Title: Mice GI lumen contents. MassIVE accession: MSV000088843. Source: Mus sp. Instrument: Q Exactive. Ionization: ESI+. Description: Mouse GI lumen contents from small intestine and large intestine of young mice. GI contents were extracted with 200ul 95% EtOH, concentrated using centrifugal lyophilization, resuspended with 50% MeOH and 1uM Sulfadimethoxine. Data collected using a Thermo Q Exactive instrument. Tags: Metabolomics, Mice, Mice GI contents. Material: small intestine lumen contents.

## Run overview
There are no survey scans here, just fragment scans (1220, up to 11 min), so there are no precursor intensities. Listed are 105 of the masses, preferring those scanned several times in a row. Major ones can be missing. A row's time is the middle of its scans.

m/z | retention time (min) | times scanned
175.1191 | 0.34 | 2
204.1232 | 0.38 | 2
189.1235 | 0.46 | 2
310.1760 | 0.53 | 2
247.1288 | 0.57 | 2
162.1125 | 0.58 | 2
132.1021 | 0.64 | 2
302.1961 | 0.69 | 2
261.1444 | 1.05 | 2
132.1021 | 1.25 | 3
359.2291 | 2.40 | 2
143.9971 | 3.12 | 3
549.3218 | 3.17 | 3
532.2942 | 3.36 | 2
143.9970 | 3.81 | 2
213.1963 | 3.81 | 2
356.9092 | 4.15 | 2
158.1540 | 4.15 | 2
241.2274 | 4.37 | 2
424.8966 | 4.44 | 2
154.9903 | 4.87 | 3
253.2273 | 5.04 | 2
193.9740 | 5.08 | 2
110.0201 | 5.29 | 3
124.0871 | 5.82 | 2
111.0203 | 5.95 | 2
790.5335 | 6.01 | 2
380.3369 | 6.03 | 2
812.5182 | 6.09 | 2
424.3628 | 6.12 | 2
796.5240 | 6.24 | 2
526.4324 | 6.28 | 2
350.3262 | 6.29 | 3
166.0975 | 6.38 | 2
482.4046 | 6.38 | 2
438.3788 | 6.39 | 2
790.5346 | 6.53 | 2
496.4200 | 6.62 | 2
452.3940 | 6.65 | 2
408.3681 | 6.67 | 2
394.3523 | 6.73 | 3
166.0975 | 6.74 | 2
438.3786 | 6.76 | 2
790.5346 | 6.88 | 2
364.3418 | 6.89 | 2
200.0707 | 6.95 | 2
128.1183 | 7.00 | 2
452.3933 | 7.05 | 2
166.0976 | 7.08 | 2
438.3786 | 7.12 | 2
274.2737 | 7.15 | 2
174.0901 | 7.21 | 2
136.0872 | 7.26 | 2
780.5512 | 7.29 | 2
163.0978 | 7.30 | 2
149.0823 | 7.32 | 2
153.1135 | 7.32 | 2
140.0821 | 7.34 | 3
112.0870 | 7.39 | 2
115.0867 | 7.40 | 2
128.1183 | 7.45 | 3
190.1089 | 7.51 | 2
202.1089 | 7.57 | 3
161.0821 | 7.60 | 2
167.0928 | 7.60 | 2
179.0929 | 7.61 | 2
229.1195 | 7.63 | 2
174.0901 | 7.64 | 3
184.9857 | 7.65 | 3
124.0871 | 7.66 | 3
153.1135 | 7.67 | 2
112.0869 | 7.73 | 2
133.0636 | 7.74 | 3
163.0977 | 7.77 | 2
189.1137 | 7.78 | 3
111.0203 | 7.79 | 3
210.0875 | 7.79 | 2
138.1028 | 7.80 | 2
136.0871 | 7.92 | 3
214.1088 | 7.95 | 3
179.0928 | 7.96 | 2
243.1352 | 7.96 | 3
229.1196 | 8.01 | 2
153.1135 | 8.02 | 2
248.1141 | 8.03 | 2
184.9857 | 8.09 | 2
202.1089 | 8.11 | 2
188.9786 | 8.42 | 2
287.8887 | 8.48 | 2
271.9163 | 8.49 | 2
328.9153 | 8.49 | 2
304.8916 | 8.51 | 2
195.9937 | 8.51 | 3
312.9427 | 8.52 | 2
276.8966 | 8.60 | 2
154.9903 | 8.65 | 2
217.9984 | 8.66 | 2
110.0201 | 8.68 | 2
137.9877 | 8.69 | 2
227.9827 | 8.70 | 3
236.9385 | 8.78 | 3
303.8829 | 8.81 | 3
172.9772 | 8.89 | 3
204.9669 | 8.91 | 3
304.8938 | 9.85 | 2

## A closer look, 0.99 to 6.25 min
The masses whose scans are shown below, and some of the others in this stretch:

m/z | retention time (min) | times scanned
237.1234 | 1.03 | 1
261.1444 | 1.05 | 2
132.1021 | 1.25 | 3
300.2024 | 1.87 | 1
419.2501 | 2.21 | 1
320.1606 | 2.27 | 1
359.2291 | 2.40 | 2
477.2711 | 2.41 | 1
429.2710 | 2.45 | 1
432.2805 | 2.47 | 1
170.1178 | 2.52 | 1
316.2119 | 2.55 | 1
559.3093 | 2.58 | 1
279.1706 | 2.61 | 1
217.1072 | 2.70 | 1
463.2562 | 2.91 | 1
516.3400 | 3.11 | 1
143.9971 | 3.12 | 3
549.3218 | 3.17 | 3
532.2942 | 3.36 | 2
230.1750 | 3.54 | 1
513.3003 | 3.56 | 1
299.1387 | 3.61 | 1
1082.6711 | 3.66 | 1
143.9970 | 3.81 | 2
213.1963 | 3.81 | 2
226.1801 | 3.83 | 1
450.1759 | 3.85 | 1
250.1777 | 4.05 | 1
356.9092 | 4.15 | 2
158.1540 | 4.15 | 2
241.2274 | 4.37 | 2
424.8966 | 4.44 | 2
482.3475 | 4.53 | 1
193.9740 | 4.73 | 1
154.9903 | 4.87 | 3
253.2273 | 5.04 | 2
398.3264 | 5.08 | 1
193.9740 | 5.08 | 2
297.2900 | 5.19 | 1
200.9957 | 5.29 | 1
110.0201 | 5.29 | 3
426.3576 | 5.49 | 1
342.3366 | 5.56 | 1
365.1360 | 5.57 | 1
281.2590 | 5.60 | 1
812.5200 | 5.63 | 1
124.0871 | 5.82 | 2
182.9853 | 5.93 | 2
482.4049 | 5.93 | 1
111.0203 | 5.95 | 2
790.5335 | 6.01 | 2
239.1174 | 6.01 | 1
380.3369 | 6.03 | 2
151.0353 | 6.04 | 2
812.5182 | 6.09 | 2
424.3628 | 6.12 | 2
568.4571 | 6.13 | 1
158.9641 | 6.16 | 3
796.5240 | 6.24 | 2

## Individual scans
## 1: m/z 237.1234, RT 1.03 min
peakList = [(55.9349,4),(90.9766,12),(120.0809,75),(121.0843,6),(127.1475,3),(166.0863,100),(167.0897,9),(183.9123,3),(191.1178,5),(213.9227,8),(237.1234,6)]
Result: Ion formula C12H17N2O3+; adduct and structure open. (p = 1.00). Likely class: Carboxylic acids and derivatives.
Peak formulas, by exact mass: 120.0809 C8H10N+; 166.0863 C9H12NO2+; 191.1178 C11H15N2O+; 237.1234 C12H17N2O3+ (precursor)
Possible structures for C12H16N2O3 [M+H]+ (probability): Ala-phe, CC(N)C(=O)NC(Cc1ccccc1)C(=O)O 0.29; 2-(ethylcarbamoylamino)-3-phenylpropanoic acid, CCNC(=O)NC(Cc1ccccc1)C(=O)O 0.08; beta-Ala-Phe, NCCC(=O)NC(Cc1ccccc1)C(=O)O 0.03; something else 0.60

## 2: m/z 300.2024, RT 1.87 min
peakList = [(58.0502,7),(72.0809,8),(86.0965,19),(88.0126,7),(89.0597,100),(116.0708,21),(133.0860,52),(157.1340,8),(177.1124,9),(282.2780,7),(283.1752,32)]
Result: Ion formula C12H30NO7+; adduct and structure open. (p = 1.00). Likely class: Organooxygen compounds.
Peak formulas, by exact mass: 89.0597 C4H9O2+; 133.0860 C6H13O3+; 283.1752 C12H27O7+

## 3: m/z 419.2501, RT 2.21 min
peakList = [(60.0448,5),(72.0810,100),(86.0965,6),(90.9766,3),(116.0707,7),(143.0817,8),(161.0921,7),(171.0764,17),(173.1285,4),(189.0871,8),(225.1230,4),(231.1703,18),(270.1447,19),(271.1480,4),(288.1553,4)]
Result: C18H35N4O7+; most likely C18H34N4O7 as [M+H]+. No structure assigned. (p = 0.98). Likely class: Carboxylic acids and derivatives.
Peak formulas, by exact mass: 60.0448 C2H6NO+; 72.0810 C4H10N+; 86.0965 C5H12N+; 116.0707 C5H10NO2+; 143.0817 C6H11N2O2+; 161.0921 C6H13N2O3+; 171.0764 C7H11N2O3+; 173.1285 C8H17N2O2+; 189.0871 C7H13N2O4+; 225.1230 C11H17N2O3+; 231.1703 C11H23N2O3+; 270.1447 C12H20N3O4+
Possible structures for C18H34N4O7 [M+H]+ (probability): CC(C)CC(NC(=O)C(NC(=O)C(NC(=O)C(N)CO)C(C)O)C(C)C)C(=O)O 0.22; CCC(C)C(NC(=O)C(NC(=O)C(NC(=O)C(N)CO)C(C)O)C(C)C)C(=O)O (in silico) 0.03; something else 0.75

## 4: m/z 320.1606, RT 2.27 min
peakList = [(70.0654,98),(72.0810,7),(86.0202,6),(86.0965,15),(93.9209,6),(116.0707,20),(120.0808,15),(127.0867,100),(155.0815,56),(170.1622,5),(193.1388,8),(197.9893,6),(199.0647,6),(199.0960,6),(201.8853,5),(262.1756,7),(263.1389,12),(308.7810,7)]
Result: Ion formula C16H22N3O4+; adduct and structure open. (p = 1.00).
Peak formulas, by exact mass: 70.0654 C4H8N+; 72.0810 C4H10N+; 86.0965 C5H12N+; 116.0707 C5H10NO2+; 120.0808 C8H10N+; 127.0867 C6H11N2O+; 155.0815 C7H11N2O2+; 199.0960 C10H15O4+; 263.1389 C14H19N2O3+

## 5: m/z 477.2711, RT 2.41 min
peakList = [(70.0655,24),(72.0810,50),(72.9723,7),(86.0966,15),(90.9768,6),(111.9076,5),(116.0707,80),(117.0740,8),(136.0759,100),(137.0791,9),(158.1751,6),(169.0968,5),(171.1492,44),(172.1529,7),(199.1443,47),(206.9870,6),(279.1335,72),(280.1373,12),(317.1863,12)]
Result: C24H37N4O6+; most likely C24H36N4O6 as [M+H]+. No structure assigned. (p = 0.97). Likely class: Polypeptides.
Peak formulas, by exact mass: 70.0655 C4H8N+; 72.0810 C4H10N+; 86.0966 C5H12N+; 116.0707 C5H10NO2+; 136.0759 C8H10NO+; 169.0968 C8H13N2O2+; 171.1492 C9H19N2O+; 199.1443 C10H19N2O2+; 279.1335 C14H19N2O4+; 317.1863 C18H25N2O3+
Possible structures for C24H36N4O6 [M+H]+ (probability): CC(C)C(N)C(=O)NC(C(=O)NC(Cc1ccc(O)cc1)C(=O)N1CCCC1C(=O)O)C(C)C (in silico) 0.19; something else 0.81

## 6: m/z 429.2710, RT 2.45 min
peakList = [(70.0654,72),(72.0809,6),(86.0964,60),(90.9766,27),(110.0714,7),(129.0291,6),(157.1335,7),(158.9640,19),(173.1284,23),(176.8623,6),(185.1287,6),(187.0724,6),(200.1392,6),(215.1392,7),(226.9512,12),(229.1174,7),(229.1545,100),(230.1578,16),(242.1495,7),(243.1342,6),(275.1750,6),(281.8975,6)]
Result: C20H37N4O6+; most likely C20H36N4O6 as [M+H]+. No structure assigned. (p = 0.93).
Peak formulas, by exact mass: 70.0654 C4H8N+; 72.0809 C4H10N+; 86.0964 C5H12N+; 110.0714 C5H8N3+; 129.0291 C4H5N2O3+; 157.1335 C8H17N2O+; 173.1284 C8H17N2O2+; 185.1287 C9H17N2O2+; 187.0724 C7H11N2O4+; 200.1392 C9H18N3O2+; 215.1392 C10H19N2O3+; 229.1174 C10H17N2O4+; 229.1545 C11H21N2O3+; 242.1495 C11H20N3O3+; 243.1342 C11H19N2O4+
Possible structures for C20H36N4O6 [M+H]+ (probability): CCC(C)C(NC(=O)C1CCCN1C(=O)C(NC(=O)C(N)C(C)O)C(C)C)C(=O)O (in silico) 0.09; CC(C)CC(NC(=O)C1CCCN1C(=O)C(NC(=O)C(N)C(C)O)C(C)C)C(=O)O (in silico) 0.03; something else 0.88

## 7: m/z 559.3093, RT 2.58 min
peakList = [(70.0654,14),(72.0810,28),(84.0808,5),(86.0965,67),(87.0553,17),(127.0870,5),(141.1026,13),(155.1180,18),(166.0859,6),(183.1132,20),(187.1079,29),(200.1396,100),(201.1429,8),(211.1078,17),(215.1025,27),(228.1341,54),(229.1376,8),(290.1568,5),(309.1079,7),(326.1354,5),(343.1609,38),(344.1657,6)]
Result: C24H43N6O9+; most likely C24H42N6O9 as [M+H]+. No structure assigned. (p = 0.98). Likely class: Polypeptides.
Peak formulas, by exact mass: 70.0654 C4H8N+; 72.0810 C4H10N+; 84.0808 C5H10N+; 86.0965 C5H12N+; 87.0553 C3H7N2O+; 127.0870 C6H11N2O+; 141.1026 C7H13N2O+; 155.1180 C8H15N2O+; 166.0859 C9H12NO2+; 183.1132 C9H15N2O2+; 187.1079 C8H15N2O3+; 200.1396 C9H18N3O2+; 211.1078 C10H15N2O3+; 215.1025 C9H15N2O4+; 228.1341 C10H18N3O3+; 309.1079 C14H17N2O6+; 326.1354 C14H20N3O6+; 343.1609 C14H23N4O6+
Possible structures for C24H42N6O9 [M+H]+ (probability): CC(C)CC(NC(=O)C(N)CC(N)=O)C(=O)NC(CC(=O)O)C(=O)NC(C(=O)NC(C(=O)O)C(C)C)C(C)C (in silico) 0.18; something else 0.82

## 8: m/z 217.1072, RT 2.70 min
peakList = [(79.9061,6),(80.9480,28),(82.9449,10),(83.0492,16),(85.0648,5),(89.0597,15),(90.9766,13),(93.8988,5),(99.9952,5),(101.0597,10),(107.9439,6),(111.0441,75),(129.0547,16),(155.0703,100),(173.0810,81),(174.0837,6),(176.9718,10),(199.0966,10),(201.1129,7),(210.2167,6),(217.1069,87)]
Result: C10H17O5+; most likely C10H16O5 as [M+H]+. No structure assigned. (p = 0.77).
Peak formulas, by exact mass: 83.0492 C5H7O+; 85.0648 C5H9O+; 89.0597 C4H9O2+; 101.0597 C5H9O2+; 111.0441 C6H7O2+; 129.0547 C6H9O3+; 155.0703 C8H11O3+; 173.0810 C8H13O4+; 199.0966 C10H15O4+; 217.1069 C10H17O5+ (precursor)
Possible structures (probability): Lactone G (AA-DEG), O=C1CCCCC(=O)OCCOCCO1 as [M+H]+ 0.29; bis(2-hydroxyethyl) hexanedioate, O=C(CCCCC(=O)OCCO)OCCO as [M+H-H2O]+ 0.05; something else 0.66

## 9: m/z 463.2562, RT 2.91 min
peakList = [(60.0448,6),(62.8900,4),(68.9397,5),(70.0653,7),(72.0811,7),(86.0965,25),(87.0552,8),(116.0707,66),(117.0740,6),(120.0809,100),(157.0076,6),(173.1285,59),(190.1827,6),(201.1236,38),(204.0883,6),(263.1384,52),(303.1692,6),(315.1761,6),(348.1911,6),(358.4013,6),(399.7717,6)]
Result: C23H35N4O6+; most likely C23H34N4O6 as [M+H]+. No structure assigned. (p = 0.99). Likely class: Polypeptides.
Peak formulas, by exact mass: 60.0448 C2H6NO+; 70.0653 C4H8N+; 72.0811 C4H10N+; 86.0965 C5H12N+; 87.0552 C3H7N2O+; 116.0707 C5H10NO2+; 120.0809 C8H10N+; 173.1285 C8H17N2O2+; 201.1236 C9H17N2O3+; 263.1384 C14H19N2O3+; 348.1911 C18H26N3O4+

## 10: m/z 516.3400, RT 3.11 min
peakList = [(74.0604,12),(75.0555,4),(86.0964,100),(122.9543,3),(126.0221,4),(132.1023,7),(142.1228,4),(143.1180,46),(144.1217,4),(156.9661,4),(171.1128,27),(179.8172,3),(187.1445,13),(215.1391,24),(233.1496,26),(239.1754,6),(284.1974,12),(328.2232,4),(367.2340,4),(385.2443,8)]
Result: C24H46N5O7+; most likely C24H45N5O7 as [M+H]+. No structure assigned. (p = 0.98). Likely class: Carboxylic acids and derivatives.
Peak formulas, by exact mass: 74.0604 C3H8NO+; 86.0964 C5H12N+; 132.1023 C6H14NO2+; 142.1228 C8H16NO+; 143.1180 C7H15N2O+; 171.1128 C8H15N2O2+; 187.1445 C9H19N2O2+; 215.1391 C10H19N2O3+; 233.1496 C10H21N2O4+; 239.1754 C13H23N2O2+; 284.1974 C14H26N3O3+; 328.2232 C16H30N3O4+; 385.2443 C18H33N4O5+

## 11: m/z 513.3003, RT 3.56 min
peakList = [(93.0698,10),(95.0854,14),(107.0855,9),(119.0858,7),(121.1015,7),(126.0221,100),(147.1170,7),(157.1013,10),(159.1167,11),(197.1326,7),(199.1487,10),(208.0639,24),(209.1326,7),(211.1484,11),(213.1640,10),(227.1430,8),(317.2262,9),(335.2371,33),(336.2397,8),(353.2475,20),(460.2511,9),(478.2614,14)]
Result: Ion formula C26H45N2O6S+; adduct and structure open. This ion alone may not settle the call. (p = 0.90).
Peak formulas, by exact mass: 93.0698 C7H9+; 95.0854 C7H11+; 107.0855 C8H11+; 119.0858 C9H11+; 121.1015 C9H13+; 126.0221 C2H8NO3S+; 147.1170 C11H15+; 157.1013 C12H13+; 159.1167 C12H15+; 197.1326 C15H17+; 199.1487 C15H19+; 208.0639 C7H14NO4S+; 211.1484 C16H19+; 213.1640 C16H21+; 227.1430 C16H19O+; 460.2511 C26H38NO4S+; 478.2614 C26H40NO5S+

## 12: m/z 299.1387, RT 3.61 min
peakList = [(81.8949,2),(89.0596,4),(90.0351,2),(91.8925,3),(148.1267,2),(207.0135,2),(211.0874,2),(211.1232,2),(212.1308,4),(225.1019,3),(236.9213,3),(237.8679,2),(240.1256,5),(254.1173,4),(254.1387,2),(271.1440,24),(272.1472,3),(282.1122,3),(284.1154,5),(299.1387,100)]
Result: Tentative composition C17H19N2O3+. (p = 0.79).
Peak formulas, by exact mass: 211.0874 C13H11N2O+; 211.1232 C14H15N2+; 212.1308 C14H16N2+•; 225.1019 C14H13N2O+; 240.1256 C15H16N2O+•; 254.1173 C16H16NO2+; 271.1440 C16H19N2O2+; 282.1122 C17H16NO3+; 284.1154 C16H16N2O3+•; 299.1387 C17H19N2O3+ (precursor)

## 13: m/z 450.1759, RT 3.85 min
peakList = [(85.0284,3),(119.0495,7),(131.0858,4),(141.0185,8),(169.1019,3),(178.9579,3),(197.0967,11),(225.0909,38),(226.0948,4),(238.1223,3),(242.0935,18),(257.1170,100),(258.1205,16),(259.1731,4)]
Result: C22H28NO9+; most likely C22H24O9 as [M+NH4]+. No structure assigned. (p = 0.96).
Peak formulas, by exact mass: 119.0495 C8H7O+; 141.0185 C6H5O4+; 197.0967 C14H13O+; 225.0909 C15H13O2+; 242.0935 C15H14O3+•; 257.1170 C16H17O3+

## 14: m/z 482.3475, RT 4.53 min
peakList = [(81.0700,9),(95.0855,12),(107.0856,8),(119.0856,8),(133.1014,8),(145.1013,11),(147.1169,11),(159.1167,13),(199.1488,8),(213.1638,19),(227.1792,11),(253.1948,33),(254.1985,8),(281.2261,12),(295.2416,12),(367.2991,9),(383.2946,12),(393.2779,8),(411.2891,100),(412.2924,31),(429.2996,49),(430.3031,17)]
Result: Level 3: related to the [M+NH4]+ ion of trihydroxycholestanoic acid, CC(CCCC(C)C1CCC2C3C(O)CC4CC(O)CCC4(C)C3CC(O)C12C)C(=O)O, with +O -H2 (+13.9793 Da). Ion C27H48NO6+, neutral C27H44O6. Likely change: CH2 oxidized to a carbonyl. Treat the relationship as a lead only.
Peak formulas, by exact mass: 81.0700 C6H9+; 95.0855 C7H11+; 107.0856 C8H11+; 119.0856 C9H11+; 133.1014 C10H13+; 145.1013 C11H13+; 147.1169 C11H15+; 159.1167 C12H15+; 199.1488 C15H19+; 213.1638 C16H21+; 227.1792 C17H23+; 253.1948 C19H25+; 393.2779 C27H37O2+; 411.2891 C27H39O3+; 429.2996 C27H41O4+

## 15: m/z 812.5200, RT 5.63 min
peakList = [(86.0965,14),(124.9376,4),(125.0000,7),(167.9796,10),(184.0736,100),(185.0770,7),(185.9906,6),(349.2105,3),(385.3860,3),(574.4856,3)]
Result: Level 4: C47H75NO8P+.
Peak formulas, by exact mass: 86.0965 C5H12N+; 125.0000 C2H6O4P+; 184.0736 C5H15NO4P+

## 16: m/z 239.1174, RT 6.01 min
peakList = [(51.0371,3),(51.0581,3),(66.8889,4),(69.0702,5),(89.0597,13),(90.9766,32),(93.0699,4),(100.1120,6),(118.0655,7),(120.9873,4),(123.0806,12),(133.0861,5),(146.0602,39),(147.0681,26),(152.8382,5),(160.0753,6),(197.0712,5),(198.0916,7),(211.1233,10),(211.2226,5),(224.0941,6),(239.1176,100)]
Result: Tentative composition C15H15N2O+. A better scan would help confirm this. (p = 0.71).
Peak formulas, by exact mass: 69.0702 C5H9+; 93.0699 C7H9+; 118.0655 C8H8N+; 123.0806 C8H11O+; 146.0602 C9H8NO+; 147.0681 C9H9NO+•; 160.0753 C10H10NO+; 197.0712 C12H9N2O+; 198.0916 C13H12NO+; 211.1233 C14H15N2+; 224.0941 C14H12N2O+•; 239.1176 C15H15N2O+ (precursor)

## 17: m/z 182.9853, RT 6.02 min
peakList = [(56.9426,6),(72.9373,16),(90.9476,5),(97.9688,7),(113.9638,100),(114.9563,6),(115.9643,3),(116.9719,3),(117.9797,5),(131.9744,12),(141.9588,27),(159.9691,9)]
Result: Likely inorganic or metal-containing ion. (p = 0.80)

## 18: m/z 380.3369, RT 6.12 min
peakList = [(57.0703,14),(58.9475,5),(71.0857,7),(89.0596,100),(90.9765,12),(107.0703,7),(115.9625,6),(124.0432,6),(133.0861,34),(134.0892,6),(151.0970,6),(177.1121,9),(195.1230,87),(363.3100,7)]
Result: [M+NH4]+ of C20H42O5; a weak lead is 3,6,9,12-Tetraoxatetracosan-1-ol, CCCCCCCCCCCCOCCOCCOCCOCCO or something close to it. (p = 0.69). Likely class: Organooxygen compounds.
Peak formulas, by exact mass: 57.0703 C4H9+; 71.0857 C5H11+; 107.0703 C4H11O3+; 151.0970 C6H15O4+; 195.1230 C8H19O5+; 363.3100 C20H43O5+

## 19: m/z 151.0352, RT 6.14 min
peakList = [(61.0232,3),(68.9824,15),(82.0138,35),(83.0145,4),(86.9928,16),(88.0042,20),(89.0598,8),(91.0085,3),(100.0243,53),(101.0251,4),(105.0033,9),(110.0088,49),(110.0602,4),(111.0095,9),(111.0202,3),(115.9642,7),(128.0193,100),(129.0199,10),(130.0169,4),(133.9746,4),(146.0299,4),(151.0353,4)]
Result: Probably not a sample metabolite as such: magnesium adduct ion, MgC5H7N2O2+. (p = 0.79)

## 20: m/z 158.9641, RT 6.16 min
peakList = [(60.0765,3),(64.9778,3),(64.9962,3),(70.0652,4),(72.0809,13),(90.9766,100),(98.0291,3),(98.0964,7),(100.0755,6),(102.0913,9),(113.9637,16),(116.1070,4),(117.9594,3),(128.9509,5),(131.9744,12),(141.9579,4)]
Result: Likely salt cluster ion. A better scan would help confirm this. (p = 0.78)

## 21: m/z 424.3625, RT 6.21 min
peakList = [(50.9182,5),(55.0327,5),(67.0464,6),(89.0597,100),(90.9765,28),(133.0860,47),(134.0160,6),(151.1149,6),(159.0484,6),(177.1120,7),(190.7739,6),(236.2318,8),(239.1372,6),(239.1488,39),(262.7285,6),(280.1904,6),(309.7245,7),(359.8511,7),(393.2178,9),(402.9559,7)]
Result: [M+NH4]+ of C22H46O6; a weak lead is Laureth-5, CCCCCCCCCCCCOCCOCCOCCOCCOCCO or something close to it. (p = 0.68). Likely class: Organooxygen compounds. A better scan would help confirm this.
Peak formulas, by exact mass: 239.1488 C10H23O6+
Possible structures for C22H46O6 [M+NH4]+ (probability): Laureth-5, CCCCCCCCCCCCOCCOCCOCCOCCOCCO 0.22; CCCCCCCCCCC(C)OCCOCCOCCOCCOCCO 0.13; CCCCCCCCCC(CC)OCCOCCOCCOCCOCCO 0.10; something else 0.55

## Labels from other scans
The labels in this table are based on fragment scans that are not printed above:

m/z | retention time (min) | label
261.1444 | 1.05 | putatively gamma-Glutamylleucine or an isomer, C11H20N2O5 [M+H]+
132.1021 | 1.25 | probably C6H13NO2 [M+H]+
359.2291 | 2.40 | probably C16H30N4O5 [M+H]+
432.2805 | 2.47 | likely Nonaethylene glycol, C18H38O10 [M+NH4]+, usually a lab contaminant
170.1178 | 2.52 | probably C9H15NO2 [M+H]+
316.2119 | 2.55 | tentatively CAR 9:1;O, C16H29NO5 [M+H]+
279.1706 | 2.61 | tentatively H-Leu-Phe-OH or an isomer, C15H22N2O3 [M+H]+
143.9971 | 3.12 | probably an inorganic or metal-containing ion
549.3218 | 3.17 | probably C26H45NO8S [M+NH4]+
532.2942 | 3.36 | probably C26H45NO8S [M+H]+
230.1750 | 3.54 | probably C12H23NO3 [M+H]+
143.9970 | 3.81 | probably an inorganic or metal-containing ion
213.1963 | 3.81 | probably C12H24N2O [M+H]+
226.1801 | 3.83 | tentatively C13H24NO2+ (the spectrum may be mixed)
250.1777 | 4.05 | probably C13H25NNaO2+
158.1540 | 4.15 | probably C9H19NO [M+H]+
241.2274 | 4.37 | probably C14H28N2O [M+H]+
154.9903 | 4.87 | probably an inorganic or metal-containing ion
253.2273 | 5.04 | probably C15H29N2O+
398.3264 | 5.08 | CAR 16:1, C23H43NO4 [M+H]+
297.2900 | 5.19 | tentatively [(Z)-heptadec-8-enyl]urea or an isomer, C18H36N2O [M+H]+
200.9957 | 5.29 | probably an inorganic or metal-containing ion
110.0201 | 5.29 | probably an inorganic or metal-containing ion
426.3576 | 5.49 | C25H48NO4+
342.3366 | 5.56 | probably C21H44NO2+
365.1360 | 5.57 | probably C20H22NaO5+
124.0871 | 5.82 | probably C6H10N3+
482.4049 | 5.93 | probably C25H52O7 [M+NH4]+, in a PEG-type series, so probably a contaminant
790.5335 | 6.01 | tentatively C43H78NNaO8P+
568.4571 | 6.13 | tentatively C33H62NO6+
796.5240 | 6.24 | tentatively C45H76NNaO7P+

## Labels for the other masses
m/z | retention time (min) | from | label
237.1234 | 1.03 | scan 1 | C12H17N2O3+
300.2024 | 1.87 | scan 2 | C12H30NO7+
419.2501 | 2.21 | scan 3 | probably C18H34N4O7 [M+H]+
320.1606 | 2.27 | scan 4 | C16H22N3O4+
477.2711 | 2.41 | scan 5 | probably C24H36N4O6 [M+H]+
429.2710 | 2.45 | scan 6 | probably C20H36N4O6 [M+H]+
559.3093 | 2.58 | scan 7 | probably C24H42N6O9 [M+H]+
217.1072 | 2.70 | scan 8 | probably C10H16O5 [M+H]+
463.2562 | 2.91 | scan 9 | probably C23H34N4O6 [M+H]+
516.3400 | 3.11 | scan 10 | probably C24H45N5O7 [M+H]+
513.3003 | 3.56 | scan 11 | probably C26H45N2O6S+
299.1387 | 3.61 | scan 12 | tentatively C17H19N2O3+
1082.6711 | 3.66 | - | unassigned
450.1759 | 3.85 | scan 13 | probably C22H24O9 [M+NH4]+
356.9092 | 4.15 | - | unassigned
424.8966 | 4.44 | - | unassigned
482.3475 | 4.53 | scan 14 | probably C27H44O6 [M+NH4]+
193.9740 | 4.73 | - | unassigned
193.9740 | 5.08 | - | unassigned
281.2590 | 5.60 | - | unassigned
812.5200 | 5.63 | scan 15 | C47H75NO8P+
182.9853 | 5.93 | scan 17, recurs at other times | probably an inorganic or metal-containing ion (perhaps background, or a peak's tail)
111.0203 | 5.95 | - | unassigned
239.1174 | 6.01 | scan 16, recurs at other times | tentatively C15H15N2O+ (perhaps background, or a peak's tail)
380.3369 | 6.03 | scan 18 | tentatively 3,6,9,12-Tetraoxatetracosan-1-ol or an isomer, C20H42O5 [M+NH4]+, usually a lab contaminant
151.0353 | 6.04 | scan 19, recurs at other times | probably a magnesium adduct ion (perhaps background, or a peak's tail)
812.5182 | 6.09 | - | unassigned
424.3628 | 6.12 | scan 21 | tentatively Laureth-5 or an isomer, C22H46O6 [M+NH4]+, usually a lab contaminant
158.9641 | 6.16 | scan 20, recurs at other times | probably a salt cluster ion (perhaps background, or a peak's tail)